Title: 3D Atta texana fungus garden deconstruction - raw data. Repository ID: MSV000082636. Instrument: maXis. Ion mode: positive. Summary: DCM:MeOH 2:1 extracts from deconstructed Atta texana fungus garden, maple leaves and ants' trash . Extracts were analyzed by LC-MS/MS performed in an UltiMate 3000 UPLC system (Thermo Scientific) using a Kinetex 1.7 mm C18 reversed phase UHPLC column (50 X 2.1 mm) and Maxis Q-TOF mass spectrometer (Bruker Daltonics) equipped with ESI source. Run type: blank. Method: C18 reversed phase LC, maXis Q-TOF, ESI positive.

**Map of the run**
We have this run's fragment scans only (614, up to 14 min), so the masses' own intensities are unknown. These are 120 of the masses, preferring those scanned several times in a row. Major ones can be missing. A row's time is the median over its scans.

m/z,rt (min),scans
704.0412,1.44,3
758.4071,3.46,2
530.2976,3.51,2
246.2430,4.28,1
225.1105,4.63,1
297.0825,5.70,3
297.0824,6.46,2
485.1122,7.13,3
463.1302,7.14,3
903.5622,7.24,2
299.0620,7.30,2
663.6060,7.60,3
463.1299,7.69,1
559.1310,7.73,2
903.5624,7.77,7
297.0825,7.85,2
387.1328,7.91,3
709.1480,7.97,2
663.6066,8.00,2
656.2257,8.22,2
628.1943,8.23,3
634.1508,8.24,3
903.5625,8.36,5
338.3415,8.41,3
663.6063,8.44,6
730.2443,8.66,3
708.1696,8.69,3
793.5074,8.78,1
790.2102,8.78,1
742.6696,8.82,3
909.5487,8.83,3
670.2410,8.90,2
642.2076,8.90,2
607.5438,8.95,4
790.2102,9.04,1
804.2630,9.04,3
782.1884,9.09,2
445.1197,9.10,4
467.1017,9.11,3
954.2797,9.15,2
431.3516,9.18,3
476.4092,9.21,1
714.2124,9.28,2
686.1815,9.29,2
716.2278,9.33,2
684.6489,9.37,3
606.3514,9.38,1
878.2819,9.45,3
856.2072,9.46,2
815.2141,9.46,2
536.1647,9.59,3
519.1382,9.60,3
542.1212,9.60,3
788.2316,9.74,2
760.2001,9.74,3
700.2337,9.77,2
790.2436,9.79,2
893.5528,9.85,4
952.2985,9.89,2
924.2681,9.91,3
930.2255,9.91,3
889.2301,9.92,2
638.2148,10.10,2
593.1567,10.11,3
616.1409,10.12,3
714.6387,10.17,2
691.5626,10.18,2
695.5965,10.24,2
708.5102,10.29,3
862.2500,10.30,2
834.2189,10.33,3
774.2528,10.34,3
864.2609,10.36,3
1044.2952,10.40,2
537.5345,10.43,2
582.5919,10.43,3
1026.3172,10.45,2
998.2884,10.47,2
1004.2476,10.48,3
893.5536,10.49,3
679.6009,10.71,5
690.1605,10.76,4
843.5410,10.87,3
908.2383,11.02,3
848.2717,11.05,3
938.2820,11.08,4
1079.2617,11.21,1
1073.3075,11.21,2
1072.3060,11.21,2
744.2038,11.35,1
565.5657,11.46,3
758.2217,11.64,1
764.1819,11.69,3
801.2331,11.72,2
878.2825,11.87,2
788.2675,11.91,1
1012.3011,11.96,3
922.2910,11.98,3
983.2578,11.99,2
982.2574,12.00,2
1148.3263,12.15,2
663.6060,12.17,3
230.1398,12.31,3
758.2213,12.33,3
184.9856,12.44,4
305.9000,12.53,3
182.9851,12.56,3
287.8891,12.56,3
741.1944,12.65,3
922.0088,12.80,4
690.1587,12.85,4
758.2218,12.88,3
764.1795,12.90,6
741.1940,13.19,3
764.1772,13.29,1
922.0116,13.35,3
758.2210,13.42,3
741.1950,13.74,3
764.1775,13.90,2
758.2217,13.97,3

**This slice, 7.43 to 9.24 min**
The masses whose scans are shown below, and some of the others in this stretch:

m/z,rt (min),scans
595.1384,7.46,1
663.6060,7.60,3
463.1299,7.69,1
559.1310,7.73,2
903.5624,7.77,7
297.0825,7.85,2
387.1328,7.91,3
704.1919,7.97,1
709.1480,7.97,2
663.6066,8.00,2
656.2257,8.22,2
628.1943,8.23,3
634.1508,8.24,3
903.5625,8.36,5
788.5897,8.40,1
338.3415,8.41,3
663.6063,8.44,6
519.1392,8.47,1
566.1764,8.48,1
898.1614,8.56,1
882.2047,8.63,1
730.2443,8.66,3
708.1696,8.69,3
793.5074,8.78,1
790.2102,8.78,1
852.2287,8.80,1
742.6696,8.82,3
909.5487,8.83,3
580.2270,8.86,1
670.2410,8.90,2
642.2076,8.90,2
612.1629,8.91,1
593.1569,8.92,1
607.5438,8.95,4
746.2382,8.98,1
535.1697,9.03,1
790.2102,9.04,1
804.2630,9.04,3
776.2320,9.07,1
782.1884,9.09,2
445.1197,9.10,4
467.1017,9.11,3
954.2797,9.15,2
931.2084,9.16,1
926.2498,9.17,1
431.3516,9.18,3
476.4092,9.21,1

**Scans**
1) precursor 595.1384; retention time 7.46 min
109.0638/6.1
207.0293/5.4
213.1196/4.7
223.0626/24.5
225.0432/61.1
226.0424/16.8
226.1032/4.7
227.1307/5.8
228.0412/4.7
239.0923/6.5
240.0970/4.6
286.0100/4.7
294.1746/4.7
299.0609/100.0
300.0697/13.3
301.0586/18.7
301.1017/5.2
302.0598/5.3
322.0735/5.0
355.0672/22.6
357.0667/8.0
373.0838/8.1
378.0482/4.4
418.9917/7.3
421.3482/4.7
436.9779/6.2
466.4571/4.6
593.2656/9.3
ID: Reads as siloxane background ion. This scan alone may not settle the call.

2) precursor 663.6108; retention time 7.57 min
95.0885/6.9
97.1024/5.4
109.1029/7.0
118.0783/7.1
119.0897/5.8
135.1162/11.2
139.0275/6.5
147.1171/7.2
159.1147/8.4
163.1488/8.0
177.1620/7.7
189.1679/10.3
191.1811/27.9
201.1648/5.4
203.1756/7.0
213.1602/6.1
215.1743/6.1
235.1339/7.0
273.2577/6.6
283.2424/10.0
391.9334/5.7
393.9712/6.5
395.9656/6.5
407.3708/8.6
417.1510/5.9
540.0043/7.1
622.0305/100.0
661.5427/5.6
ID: Small ions: 163.1488 C12H19+, 147.1171 C11H15+, 135.1162 C10H15+. Formula: undetermined. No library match.

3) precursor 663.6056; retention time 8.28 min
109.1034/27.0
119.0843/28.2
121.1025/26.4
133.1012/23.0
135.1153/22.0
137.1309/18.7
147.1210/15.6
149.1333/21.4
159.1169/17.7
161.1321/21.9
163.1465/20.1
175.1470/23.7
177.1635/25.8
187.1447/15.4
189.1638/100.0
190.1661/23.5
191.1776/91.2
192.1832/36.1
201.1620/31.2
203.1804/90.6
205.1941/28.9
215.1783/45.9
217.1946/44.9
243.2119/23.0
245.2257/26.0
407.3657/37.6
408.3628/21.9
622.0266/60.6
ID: The ion is C46H79O2+.

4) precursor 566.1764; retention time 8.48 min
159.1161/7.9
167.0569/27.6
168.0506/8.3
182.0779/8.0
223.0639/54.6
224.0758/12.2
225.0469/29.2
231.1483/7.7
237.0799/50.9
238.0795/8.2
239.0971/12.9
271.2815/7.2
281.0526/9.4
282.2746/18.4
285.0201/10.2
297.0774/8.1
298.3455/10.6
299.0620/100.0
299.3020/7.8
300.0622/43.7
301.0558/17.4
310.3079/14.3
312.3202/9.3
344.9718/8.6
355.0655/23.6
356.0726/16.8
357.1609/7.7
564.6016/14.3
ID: Reads as siloxane background ion. This scan alone may not settle the call.

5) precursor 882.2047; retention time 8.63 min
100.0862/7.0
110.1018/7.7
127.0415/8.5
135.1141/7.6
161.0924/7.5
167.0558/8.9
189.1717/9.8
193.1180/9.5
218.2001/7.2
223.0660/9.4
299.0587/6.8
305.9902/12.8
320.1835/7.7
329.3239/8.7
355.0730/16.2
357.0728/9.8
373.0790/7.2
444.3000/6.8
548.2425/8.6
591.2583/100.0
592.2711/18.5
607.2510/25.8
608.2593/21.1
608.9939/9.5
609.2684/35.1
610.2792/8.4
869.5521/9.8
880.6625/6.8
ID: Small ions: 100.0862 C4H10N3+. Formula: undetermined. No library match.

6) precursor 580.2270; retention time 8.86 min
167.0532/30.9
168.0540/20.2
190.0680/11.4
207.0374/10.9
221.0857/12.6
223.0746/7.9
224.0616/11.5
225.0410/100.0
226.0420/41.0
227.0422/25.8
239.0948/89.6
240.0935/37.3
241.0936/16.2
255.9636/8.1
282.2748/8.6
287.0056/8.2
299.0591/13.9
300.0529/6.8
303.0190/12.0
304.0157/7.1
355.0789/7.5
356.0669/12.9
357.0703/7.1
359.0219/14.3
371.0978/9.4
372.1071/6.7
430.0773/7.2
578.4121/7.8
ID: Reads as siloxane background ion.

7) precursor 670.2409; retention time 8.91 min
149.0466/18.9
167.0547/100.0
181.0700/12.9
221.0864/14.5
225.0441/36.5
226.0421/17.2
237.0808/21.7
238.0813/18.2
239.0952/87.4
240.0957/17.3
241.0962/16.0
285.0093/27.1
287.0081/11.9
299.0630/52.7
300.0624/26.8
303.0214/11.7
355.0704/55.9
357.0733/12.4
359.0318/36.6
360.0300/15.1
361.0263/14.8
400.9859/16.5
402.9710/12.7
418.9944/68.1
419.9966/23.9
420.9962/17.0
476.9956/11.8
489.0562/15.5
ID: Reads as siloxane background ion.

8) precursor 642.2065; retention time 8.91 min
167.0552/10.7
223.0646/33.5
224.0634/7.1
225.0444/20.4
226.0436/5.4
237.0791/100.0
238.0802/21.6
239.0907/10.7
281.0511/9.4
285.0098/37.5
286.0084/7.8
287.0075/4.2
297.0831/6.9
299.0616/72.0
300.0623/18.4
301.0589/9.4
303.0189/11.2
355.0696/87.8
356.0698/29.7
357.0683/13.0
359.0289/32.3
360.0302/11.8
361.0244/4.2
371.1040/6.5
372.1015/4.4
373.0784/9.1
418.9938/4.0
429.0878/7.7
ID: Reads as siloxane background ion.

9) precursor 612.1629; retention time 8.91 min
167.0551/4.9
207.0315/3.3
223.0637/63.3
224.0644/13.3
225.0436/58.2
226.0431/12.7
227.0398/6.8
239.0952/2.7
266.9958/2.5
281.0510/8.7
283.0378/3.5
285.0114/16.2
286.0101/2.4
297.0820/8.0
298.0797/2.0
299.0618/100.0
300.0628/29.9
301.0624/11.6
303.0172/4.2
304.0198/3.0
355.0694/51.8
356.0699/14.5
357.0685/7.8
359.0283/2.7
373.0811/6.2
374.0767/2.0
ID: Reads as siloxane background ion.

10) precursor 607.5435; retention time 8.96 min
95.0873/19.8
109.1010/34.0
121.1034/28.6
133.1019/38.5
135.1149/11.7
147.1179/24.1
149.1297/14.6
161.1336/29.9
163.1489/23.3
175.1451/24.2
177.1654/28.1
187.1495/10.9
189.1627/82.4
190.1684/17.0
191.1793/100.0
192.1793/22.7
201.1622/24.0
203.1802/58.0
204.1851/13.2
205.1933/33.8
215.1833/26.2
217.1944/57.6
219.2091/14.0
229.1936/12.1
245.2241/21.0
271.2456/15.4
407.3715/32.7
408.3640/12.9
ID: Ion formula probably C42H71O2+. This scan alone may not settle the call.

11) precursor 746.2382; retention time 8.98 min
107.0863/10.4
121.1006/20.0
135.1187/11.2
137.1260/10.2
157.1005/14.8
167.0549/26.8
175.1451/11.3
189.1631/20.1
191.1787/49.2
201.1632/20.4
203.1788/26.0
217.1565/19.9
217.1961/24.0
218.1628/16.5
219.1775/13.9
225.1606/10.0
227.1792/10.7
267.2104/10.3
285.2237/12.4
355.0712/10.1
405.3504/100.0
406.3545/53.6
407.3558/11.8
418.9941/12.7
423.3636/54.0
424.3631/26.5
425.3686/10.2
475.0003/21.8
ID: Small ions: 157.1005 C12H13+, 121.1006 C9H13+. Formula: undetermined. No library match.

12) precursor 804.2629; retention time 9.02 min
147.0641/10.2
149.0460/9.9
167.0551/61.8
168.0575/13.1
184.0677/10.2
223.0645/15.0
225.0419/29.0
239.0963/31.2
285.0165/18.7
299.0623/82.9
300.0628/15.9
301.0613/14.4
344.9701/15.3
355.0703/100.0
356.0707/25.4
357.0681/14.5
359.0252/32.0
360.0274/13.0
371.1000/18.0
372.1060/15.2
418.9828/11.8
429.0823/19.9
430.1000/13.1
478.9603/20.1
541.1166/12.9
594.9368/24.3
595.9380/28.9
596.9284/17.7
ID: Reads as siloxane background ion.

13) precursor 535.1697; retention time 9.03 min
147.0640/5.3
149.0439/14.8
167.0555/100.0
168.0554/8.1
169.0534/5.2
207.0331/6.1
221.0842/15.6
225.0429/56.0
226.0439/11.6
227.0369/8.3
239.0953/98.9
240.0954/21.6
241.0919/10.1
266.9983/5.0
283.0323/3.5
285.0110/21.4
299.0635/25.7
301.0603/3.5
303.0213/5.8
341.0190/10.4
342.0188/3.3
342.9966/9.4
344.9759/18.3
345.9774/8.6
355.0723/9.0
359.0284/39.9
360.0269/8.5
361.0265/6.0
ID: Reads as siloxane background ion.

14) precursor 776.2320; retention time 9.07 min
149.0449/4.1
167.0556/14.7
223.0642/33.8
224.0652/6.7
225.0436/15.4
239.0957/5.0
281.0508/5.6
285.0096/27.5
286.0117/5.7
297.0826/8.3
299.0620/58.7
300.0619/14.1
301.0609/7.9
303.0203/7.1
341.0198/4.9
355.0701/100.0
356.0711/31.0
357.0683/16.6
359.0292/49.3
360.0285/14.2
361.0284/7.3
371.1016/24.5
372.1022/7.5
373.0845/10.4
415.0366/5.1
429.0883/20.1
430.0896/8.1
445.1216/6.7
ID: Reads as siloxane background ion.

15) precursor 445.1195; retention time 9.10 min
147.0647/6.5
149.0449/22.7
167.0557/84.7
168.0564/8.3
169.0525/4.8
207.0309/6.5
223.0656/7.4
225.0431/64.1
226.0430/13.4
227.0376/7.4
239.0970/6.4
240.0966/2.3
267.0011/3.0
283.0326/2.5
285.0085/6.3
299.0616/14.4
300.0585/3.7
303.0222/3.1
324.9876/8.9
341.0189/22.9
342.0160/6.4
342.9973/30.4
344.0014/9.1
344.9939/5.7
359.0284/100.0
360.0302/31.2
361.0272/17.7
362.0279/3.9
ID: Reads as siloxane background ion.

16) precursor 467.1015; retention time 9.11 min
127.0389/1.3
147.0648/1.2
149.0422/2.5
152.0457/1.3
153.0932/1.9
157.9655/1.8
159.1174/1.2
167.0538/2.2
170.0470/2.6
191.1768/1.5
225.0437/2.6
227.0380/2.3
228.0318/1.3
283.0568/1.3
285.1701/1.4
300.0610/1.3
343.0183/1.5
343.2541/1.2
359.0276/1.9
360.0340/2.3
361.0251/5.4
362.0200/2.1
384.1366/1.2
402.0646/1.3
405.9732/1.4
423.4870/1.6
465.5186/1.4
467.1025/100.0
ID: Small ions: 159.1174 C12H15+, 127.0389 C6H7O3+. Formula: undetermined. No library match.

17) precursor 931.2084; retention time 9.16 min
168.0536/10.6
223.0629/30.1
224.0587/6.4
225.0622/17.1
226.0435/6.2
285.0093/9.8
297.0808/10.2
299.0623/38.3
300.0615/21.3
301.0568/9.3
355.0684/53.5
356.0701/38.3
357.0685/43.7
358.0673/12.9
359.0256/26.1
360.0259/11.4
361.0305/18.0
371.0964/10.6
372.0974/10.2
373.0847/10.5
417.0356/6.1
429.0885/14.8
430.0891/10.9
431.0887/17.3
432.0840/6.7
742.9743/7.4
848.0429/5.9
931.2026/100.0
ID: Reads as siloxane background ion.

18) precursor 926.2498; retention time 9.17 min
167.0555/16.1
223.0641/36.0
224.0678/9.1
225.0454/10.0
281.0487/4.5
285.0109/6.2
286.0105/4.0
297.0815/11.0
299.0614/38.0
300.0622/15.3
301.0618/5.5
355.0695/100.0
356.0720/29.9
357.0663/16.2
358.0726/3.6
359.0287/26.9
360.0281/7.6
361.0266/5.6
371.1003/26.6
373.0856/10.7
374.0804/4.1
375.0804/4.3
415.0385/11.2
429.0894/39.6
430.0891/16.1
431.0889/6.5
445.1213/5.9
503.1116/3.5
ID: Reads as siloxane background ion.

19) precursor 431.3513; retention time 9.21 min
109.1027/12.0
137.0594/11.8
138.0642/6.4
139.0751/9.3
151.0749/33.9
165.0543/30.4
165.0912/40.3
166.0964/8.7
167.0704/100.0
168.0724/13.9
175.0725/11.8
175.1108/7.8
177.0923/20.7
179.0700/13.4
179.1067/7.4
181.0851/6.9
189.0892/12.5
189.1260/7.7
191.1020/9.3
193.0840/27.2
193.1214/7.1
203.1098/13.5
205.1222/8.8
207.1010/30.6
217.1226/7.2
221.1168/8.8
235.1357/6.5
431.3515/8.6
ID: Likely formula C28H46O3 ([M+H]+, ion C28H47O3+).
Chance of each structure for C28H46O3 [M+H]+:
  11% CC1=C(C)C2=C(CCC(C)(CCCC(C)CCCC(C)CCCC(C)C)O2)C(=O)C1=O
  6% CC(=CCC1=C(O)C(C)=C(C)C(=O)C1=O)CCCC(C)CCCC(C)CCCC(C)C
  5% Cc1c(O)cc2c(c1C)OC(C)(CCCC(C)CCCC(C)CCCC(C)C)CC2=O
  3% Cc1c(O)cc2c(c1C=O)OC(C)(CCCC(C)CCCC(C)CCCC(C)C)CC2
  75% something else
Assigned peaks:
  m/z 137.0594 C8H9O2+
  m/z 139.0751 C8H11O2+
  m/z 151.0749 C9H11O2+
  m/z 165.0543 C9H9O3+
  m/z 165.0912 C10H13O2+
  m/z 167.0704 C9H11O3+
  m/z 175.1108 C12H15O+
  m/z 179.0700 C10H11O3+
  m/z 179.1067 C11H15O2+
  m/z 181.0851 C10H13O3+
  m/z 193.1214 C12H17O2+
  m/z 205.1222 C13H17O2+
  m/z 207.1010 C12H15O3+
  m/z 217.1226 C14H17O2+
  m/z 221.1168 C13H17O3+
  m/z 431.3515 C28H47O3+ (precursor)

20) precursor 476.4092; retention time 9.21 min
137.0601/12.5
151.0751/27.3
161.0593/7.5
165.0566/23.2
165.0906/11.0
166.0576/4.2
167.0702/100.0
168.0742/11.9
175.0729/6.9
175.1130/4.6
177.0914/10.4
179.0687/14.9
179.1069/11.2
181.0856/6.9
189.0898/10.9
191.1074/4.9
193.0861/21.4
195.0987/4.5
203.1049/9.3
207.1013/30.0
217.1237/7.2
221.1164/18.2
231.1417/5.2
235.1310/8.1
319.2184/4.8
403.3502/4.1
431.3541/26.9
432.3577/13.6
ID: Ion formula probably C30H54NO3+. This scan alone may not settle the call.
Assigned peaks:
  m/z 137.0601 C8H9O2+
  m/z 151.0751 C9H11O2+
  m/z 161.0593 C10H9O2+
  m/z 165.0906 C10H13O2+
  m/z 167.0702 C9H11O3+
  m/z 177.0914 C11H13O2+
  m/z 179.1069 C11H15O2+
  m/z 181.0856 C10H13O3+
  m/z 191.1074 C12H15O2+
  m/z 193.0861 C11H13O3+
  m/z 207.1013 C12H15O3+
  m/z 221.1164 C13H17O3+
  m/z 432.3577 C28H48O3+•

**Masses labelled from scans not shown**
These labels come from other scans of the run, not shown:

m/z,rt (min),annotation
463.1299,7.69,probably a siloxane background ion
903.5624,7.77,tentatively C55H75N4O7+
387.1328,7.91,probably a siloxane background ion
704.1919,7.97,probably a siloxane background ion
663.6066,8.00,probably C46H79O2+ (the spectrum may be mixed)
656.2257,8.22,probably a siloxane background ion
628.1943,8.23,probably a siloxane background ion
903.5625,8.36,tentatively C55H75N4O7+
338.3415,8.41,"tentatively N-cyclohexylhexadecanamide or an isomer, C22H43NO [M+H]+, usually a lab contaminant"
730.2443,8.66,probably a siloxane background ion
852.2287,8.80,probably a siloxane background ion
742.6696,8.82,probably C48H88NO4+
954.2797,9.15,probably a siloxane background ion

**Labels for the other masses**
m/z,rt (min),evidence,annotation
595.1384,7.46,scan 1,probably a siloxane background ion
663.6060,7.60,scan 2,unknown
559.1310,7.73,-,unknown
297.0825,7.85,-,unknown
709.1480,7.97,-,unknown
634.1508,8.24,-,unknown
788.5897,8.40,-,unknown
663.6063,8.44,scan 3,probably C46H79O2+
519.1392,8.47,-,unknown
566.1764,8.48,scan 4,probably a siloxane background ion
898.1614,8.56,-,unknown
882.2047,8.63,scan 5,unknown
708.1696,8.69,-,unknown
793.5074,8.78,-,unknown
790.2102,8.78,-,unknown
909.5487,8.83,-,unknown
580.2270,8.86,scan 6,probably a siloxane background ion
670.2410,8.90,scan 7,probably a siloxane background ion
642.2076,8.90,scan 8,probably a siloxane background ion
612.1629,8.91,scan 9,probably a siloxane background ion
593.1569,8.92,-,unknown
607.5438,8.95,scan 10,tentatively C42H71O2+
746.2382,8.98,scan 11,unknown
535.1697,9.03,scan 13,probably a siloxane background ion
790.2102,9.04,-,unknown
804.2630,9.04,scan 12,probably a siloxane background ion
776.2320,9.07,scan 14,probably a siloxane background ion
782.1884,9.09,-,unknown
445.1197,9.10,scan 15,probably a siloxane background ion
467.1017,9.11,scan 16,unknown
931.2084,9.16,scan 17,probably a siloxane background ion
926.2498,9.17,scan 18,probably a siloxane background ion
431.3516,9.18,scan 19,probably C28H46O3 [M+H]+
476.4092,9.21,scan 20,tentatively C30H54NO3+